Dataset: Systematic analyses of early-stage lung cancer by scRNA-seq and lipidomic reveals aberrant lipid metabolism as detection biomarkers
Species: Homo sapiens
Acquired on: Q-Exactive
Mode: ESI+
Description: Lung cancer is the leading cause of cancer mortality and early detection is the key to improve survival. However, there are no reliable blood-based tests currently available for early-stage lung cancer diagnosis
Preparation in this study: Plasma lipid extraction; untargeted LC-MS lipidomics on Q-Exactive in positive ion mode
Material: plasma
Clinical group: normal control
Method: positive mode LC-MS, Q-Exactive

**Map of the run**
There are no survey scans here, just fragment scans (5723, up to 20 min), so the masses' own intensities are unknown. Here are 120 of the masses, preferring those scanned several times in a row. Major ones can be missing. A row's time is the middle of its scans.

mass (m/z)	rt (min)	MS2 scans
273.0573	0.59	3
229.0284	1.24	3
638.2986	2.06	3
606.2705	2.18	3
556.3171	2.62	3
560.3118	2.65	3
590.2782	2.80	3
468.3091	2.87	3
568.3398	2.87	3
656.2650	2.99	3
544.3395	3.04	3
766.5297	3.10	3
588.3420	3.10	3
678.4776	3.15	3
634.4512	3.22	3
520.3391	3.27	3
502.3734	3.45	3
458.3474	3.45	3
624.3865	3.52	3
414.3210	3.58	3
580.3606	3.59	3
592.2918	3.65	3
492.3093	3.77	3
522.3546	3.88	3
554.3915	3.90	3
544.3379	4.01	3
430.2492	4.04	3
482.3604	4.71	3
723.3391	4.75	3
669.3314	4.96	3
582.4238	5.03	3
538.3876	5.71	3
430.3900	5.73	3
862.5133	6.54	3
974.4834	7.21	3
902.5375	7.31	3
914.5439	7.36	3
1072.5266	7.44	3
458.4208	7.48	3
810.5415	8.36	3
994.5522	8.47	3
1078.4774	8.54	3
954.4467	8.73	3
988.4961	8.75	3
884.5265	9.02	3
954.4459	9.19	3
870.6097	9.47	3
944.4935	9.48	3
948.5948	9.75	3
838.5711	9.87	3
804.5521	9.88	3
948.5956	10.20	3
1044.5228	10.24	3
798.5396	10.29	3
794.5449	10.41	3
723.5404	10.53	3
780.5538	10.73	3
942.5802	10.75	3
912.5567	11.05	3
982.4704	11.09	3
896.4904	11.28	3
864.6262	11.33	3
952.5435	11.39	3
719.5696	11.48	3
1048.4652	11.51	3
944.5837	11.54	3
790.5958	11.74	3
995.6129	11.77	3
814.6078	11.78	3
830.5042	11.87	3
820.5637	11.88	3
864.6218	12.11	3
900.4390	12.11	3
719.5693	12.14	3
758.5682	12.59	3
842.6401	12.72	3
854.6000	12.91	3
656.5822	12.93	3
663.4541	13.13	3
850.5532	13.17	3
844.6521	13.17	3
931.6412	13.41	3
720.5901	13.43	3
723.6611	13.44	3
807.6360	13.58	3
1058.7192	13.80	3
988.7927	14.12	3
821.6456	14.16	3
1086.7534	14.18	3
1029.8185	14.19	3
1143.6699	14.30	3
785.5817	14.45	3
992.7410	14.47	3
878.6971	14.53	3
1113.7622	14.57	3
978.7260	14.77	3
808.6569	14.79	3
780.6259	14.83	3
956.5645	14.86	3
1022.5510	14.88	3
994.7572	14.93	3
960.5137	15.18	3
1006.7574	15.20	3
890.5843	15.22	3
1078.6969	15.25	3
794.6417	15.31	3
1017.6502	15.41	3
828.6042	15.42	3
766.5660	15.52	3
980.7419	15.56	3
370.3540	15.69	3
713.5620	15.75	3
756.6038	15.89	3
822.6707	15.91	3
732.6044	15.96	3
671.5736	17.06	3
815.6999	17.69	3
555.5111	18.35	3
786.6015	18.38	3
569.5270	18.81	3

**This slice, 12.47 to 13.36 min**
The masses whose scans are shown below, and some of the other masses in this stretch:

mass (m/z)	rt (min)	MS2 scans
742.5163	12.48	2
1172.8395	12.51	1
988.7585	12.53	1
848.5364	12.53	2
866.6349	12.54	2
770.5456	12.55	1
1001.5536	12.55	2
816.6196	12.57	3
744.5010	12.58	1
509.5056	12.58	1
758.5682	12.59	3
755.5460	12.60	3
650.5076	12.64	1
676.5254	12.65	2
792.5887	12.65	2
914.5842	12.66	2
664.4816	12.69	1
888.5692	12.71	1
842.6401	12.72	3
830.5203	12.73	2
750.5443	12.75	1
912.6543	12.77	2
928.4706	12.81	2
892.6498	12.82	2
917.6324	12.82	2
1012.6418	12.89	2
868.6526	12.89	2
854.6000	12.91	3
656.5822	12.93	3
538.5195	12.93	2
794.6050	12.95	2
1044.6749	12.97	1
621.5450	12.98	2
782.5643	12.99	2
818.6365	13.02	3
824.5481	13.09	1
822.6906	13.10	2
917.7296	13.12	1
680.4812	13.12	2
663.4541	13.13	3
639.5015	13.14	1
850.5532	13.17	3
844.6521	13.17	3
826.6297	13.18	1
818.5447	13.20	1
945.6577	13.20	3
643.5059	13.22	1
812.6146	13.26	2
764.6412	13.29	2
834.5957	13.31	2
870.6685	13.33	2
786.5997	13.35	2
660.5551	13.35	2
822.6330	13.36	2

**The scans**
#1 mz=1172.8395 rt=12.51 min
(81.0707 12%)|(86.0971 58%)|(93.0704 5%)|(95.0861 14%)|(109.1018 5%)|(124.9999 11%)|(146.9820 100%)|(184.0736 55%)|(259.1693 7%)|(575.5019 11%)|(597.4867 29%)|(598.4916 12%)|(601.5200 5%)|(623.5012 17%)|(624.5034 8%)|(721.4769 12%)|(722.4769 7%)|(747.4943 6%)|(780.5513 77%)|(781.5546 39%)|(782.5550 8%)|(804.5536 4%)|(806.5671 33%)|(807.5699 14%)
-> Fragments with one fitting formula: 109.1018 C8H13+, 95.0861 C7H11+, 93.0704 C7H9+, 86.0971 C5H12N+, 81.0707 C6H9+.

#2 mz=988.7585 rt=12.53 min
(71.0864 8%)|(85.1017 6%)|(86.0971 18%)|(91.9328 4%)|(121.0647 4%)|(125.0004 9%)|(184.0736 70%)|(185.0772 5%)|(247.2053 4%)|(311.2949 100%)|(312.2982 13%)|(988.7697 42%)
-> Fragments with one fitting formula: 86.0971 C5H12N+, 85.1017 C6H13+, 71.0864 C5H11+.

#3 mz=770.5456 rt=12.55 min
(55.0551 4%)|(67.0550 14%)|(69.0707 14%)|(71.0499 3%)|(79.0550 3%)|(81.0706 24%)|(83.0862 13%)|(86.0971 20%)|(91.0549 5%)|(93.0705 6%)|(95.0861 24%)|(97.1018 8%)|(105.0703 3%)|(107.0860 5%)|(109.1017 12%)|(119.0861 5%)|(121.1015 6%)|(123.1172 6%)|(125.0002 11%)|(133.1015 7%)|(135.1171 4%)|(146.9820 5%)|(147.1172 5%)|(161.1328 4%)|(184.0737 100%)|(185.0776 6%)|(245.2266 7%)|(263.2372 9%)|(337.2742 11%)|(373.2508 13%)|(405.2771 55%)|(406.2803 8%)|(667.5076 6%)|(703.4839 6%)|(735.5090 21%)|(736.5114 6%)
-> Mass differences fit H2O + NH3 to 735.5090. Fragments with one fitting formula: 133.1015 C10H13+, 123.1172 C9H15+, 121.1015 C9H13+, 119.0861 C9H11+, 109.1017 C8H13+, 107.0860 C8H11+, 97.1018 C7H13+, 95.0861 C7H11+, 93.0705 C7H9+, 86.0971 C5H12N+, 83.0862 C6H11+, 81.0706 C6H9+, 69.0707 C5H9+, 67.0550 C5H7+.

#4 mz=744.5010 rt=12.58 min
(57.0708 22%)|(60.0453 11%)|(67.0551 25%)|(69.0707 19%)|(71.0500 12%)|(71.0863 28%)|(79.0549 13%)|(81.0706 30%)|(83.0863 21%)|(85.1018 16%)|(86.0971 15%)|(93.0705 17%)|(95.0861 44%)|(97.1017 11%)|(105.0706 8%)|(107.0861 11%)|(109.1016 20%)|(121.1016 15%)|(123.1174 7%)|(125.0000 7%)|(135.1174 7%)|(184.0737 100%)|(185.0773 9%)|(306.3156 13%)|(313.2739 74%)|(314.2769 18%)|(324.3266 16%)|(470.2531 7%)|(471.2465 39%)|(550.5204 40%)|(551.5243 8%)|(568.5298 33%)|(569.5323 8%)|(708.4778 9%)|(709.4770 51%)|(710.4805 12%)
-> Fragments with one fitting formula: 135.1174 C10H15+, 123.1174 C9H15+, 121.1016 C9H13+, 109.1016 C8H13+, 107.0861 C8H11+, 105.0706 C8H9+, 97.1017 C7H13+, 95.0861 C7H11+, 93.0705 C7H9+, 86.0971 C5H12N+, 85.1018 C6H13+, 83.0863 C6H11+, 81.0706 C6H9+, 79.0549 C6H7+, 71.0863 C5H11+, 71.0500 C4H7O+, 69.0707 C5H9+, 67.0551 C5H7+, 60.0453 C2H6NO+, 57.0708 C4H9+.

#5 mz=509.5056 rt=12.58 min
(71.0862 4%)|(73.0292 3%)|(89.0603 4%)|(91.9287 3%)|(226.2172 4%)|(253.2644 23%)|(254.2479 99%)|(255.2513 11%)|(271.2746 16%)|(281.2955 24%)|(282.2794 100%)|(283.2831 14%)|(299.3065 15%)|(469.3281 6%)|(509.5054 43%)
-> Likely N-[2-(tetradecanoylamino)ethyl]hexadecanamide, CCCCCCCCCCCCCCCC(=O)NCCNC(=O)CCCCCCCCCCCCC or a close isomer (C32H64N2O2, [M+H]+).
Peaks: 226.2172 C14H28NO+ | 253.2644 C16H33N2+ | 254.2479 C16H32NO+ | 271.2746 C16H35N2O+ | 281.2955 C18H37N2+ | 282.2794 C18H36NO+ | 299.3065 C18H39N2O+ | 509.5054 precursor

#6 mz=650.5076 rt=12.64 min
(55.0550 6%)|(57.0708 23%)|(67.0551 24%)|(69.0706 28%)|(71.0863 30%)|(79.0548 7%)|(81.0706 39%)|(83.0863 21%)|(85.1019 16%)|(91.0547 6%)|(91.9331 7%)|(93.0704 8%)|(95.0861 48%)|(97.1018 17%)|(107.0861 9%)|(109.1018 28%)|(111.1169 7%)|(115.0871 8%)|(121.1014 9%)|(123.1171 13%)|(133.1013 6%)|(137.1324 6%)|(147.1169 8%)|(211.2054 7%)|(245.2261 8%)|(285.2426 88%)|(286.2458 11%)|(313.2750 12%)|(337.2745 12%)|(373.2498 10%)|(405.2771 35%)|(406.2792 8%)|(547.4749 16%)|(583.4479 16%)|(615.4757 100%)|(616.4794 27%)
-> Mass differences fit H2O + NH3 to 615.4757. Fragments with one fitting formula: 147.1169 C11H15+, 137.1324 C10H17+, 133.1013 C10H13+, 123.1171 C9H15+, 121.1014 C9H13+, 115.0871 C5H11N2O+, 111.1169 C8H15+, 109.1018 C8H13+, 107.0861 C8H11+, 97.1018 C7H13+, 95.0861 C7H11+, 93.0704 C7H9+, 91.0547 C7H7+, 85.1019 C6H13+, 83.0863 C6H11+, 81.0706 C6H9+, 79.0548 C6H7+, 71.0863 C5H11+, 69.0706 C5H9+, 67.0551 C5H7+, 57.0708 C4H9+, 55.0550 C4H7+.

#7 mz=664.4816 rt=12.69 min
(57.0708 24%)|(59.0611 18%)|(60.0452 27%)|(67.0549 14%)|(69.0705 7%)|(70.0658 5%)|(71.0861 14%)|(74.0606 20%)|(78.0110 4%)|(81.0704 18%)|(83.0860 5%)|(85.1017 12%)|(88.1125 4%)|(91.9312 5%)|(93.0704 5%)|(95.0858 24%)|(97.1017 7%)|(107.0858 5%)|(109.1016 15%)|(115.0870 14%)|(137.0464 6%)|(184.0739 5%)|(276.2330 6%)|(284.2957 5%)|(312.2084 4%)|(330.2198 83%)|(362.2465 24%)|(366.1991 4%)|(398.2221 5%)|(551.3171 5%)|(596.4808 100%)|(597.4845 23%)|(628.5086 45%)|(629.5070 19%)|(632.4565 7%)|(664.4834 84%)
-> Mass differences fit HCl to 628.5086. Fragments with one fitting formula: 115.0870 C5H11N2O+, 109.1016 C8H13+, 107.0858 C8H11+, 97.1017 C7H13+, 95.0858 C7H11+, 85.1017 C6H13+, 81.0704 C6H9+, 74.0606 C3H8NO+, 71.0861 C5H11+, 69.0705 C5H9+, 67.0549 C5H7+, 60.0452 C2H6NO+, 59.0611 C2H7N2+, 57.0708 C4H9+.

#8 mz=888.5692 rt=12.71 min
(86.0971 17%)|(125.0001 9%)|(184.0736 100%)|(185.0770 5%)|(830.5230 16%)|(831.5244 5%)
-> Probably PC 42:9;O2, C50H82NO10P, as [M+H]+. A better scan would help confirm this.
Peaks: 86.0971 C5H12N+ | 125.0001 C2H6O4P+

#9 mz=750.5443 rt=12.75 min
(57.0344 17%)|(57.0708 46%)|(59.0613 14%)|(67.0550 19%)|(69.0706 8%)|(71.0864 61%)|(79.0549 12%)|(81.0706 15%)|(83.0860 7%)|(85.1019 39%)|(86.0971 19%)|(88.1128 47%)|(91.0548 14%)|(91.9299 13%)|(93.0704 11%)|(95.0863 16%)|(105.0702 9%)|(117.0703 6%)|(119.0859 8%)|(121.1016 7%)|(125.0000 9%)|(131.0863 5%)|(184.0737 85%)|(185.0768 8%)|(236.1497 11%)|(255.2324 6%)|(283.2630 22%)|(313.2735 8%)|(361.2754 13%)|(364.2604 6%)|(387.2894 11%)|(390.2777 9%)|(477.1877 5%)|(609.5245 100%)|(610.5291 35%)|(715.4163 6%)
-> Best ion formula, uncertain: C43H77NO7P+. A better scan would help confirm this.
Peaks: 57.0344 C3H5O+ | 57.0708 C4H9+ | 67.0550 C5H7+ | 69.0706 C5H9+ | 71.0864 C5H11+ | 79.0549 C6H7+ | 81.0706 C6H9+ | 83.0860 C6H11+ | 85.1019 C6H13+ | 86.0971 C5H12N+ | 88.1128 C5H14N+ | 91.0548 C7H7+ | 93.0704 C7H9+ | 95.0863 C7H11+ | 105.0702 C8H9+ | 117.0703 C9H9+ | 119.0859 C9H11+ | 121.1016 C9H13+ | 125.0000 C2H6O4P+ | 131.0863 C10H11+ | 255.2324 C16H31O2+ | 283.2630 C18H35O2+ | 313.2735 C19H37O3+ | 361.2754 C23H37O3+ | 364.2604 C18H39NO4P+ | 387.2894 C25H39O3+ | 390.2777 C20H41NO4P+

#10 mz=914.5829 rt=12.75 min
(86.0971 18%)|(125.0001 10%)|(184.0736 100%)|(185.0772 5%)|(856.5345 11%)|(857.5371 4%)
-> A weak lead: PC 44:10;O2, C52H84NO10P, [M+H]+.
Peaks: 86.0971 C5H12N+ | 125.0001 C2H6O4P+ | 856.5345 C49H77O10P+•

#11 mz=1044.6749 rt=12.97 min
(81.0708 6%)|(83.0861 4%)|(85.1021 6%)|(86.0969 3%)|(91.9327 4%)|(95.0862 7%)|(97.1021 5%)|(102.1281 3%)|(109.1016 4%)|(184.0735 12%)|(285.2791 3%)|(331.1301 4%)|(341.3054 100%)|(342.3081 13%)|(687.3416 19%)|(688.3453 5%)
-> Fragments with one fitting formula: 97.1021 C7H13+, 95.0862 C7H11+, 85.1021 C6H13+, 81.0708 C6H9+.

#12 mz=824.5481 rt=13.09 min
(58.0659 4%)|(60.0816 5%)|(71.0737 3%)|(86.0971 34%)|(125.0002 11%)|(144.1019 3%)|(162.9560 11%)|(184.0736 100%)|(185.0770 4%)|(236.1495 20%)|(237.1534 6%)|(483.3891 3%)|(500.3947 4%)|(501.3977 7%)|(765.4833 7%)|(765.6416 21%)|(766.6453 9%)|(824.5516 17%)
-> Fragments with one fitting formula: 86.0971 C5H12N+, 60.0816 C3H10N+.

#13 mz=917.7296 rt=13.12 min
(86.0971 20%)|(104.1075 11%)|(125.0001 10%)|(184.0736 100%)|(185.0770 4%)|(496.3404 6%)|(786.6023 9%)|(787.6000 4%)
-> Fragments with one fitting formula: 104.1075 C5H14NO+, 86.0971 C5H12N+.

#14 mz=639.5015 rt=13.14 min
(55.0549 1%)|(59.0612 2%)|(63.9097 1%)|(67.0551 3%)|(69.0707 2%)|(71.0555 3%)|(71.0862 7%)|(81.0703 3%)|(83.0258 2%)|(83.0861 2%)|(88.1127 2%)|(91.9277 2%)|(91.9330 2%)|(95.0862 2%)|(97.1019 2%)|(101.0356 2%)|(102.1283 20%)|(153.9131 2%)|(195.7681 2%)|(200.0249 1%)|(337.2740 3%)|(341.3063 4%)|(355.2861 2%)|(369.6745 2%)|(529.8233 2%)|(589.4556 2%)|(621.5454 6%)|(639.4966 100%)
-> Fragments with one fitting formula: 102.1283 C6H16N+, 97.1019 C7H13+, 95.0862 C7H11+, 88.1127 C5H14N+, 83.0861 C6H11+, 81.0703 C6H9+, 71.0862 C5H11+, 69.0707 C5H9+, 67.0551 C5H7+, 59.0612 C2H7N2+, 55.0549 C4H7+.

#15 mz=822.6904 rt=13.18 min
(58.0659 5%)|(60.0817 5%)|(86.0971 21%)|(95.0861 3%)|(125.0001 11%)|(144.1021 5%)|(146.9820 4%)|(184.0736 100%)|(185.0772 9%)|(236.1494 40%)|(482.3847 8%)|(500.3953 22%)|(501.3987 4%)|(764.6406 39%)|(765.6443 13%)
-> Fragments with one fitting formula: 86.0971 C5H12N+, 60.0817 C3H10N+, 58.0659 C3H8N+.

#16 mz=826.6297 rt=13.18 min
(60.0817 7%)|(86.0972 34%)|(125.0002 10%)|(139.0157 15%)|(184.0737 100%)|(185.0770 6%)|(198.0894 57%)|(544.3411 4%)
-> Best ion formula, uncertain: C47H89NO8P+.
Peaks: 60.0817 C3H10N+ | 86.0972 C5H12N+ | 125.0002 C2H6O4P+ | 139.0157 C3H8O4P+ | 198.0894 C6H17NO4P+

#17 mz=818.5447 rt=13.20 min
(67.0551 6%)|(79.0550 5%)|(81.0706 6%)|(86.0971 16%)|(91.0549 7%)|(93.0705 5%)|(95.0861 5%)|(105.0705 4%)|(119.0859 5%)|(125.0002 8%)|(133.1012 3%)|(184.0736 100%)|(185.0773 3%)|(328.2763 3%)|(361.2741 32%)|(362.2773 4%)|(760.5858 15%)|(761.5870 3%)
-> Fragments with one fitting formula: 95.0861 C7H11+, 93.0705 C7H9+, 91.0549 C7H7+, 86.0971 C5H12N+, 81.0706 C6H9+, 79.0550 C6H7+, 67.0551 C5H7+.

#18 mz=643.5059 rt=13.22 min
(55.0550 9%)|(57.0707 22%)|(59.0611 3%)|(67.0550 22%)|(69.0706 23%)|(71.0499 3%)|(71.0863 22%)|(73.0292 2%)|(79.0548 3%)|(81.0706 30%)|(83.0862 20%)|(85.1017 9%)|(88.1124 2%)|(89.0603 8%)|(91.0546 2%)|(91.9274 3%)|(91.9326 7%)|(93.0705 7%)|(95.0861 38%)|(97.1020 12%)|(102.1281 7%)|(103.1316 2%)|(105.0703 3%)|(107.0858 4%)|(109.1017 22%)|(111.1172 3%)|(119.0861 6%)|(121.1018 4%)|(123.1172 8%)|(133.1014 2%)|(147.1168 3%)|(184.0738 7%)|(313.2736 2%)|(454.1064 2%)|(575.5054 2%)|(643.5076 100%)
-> Ranked ion formulas (unconfirmed): C39H67N2O5+ 0.12. Fragments with one fitting formula: 147.1168 C11H15+, 133.1014 C10H13+, 123.1172 C9H15+, 121.1018 C9H13+, 119.0861 C9H11+, 111.1172 C8H15+, 109.1017 C8H13+, 107.0858 C8H11+, 105.0703 C8H9+, 102.1281 C6H16N+, 97.1020 C7H13+, 95.0861 C7H11+, 93.0705 C7H9+, 91.0546 C7H7+, 89.0603 C4H9O2+, 88.1124 C5H14N+, 85.1017 C6H13+, 83.0862 C6H11+, 81.0706 C6H9+, 79.0548 C6H7+, 73.0292 C3H5O2+, 71.0863 C5H11+, 71.0499 C4H7O+, 69.0706 C5H9+, 67.0550 C5H7+, 59.0611 C2H7N2+, 57.0707 C4H9+, 55.0550 C4H7+.

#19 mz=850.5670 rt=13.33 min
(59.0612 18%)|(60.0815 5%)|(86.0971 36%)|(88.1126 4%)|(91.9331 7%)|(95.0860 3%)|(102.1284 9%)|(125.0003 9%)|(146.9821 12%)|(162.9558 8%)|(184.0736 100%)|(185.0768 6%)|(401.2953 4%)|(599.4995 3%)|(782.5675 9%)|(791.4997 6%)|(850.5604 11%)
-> Fragments with one fitting formula: 102.1284 C6H16N+, 86.0971 C5H12N+, 59.0612 C2H7N2+.

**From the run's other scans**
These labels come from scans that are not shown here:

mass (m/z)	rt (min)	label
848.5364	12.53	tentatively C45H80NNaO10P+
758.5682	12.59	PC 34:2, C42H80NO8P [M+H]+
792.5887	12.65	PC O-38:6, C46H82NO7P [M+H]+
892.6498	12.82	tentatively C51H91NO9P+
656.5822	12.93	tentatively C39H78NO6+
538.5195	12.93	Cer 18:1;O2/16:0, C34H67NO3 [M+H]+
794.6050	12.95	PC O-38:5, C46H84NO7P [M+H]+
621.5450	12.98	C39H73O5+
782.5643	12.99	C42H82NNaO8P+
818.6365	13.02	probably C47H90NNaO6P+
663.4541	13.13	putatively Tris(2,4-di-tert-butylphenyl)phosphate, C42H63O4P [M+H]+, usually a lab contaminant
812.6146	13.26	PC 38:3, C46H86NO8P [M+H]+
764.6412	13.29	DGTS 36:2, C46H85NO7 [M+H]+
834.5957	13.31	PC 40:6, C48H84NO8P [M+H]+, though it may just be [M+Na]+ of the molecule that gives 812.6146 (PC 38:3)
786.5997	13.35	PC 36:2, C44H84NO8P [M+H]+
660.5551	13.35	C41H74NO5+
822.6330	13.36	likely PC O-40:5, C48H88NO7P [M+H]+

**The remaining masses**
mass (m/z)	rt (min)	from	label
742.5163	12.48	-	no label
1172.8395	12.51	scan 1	no label
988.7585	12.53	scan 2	no label
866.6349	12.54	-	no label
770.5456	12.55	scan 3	no label
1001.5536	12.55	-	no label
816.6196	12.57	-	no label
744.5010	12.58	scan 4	no label
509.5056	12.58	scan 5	likely N-[2-(tetradecanoylamino)ethyl]hexadecanamide or an isomer, C32H64N2O2 [M+H]+, usually a lab contaminant
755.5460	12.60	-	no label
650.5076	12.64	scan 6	no label
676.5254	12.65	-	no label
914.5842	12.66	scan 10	tentatively PC 44:10;O2, C52H84NO10P [M+H]+
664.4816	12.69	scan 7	no label
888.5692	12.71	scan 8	likely PC 42:9;O2, C50H82NO10P [M+H]+
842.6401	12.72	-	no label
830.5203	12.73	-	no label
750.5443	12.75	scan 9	tentatively C43H77NO7P+
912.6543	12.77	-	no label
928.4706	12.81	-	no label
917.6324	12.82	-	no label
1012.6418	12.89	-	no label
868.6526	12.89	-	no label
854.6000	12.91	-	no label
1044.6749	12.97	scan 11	no label
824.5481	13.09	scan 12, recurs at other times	no label (perhaps background, or a peak's tail)
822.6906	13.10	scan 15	no label
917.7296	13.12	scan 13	no label
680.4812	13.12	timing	probably [M+NH4]+ of the molecule that gives 663.4541 (putatively Tris(2,4-di-tert-butylphenyl)phosphate), usually a lab contaminant
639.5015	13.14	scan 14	no label
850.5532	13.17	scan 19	no label
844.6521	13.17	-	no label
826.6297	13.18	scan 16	tentatively C47H89NO8P+
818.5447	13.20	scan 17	no label
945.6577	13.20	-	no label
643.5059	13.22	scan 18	no label
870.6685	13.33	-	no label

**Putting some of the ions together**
- At 13.13 min, 2 masses probably come from one molecule, putatively Tris(2,4-di-tert-butylphenyl)phosphate (C42H63O4P), usually a lab contaminant: 663.4541 [M+H]+ and 680.4812 [M+NH4]+.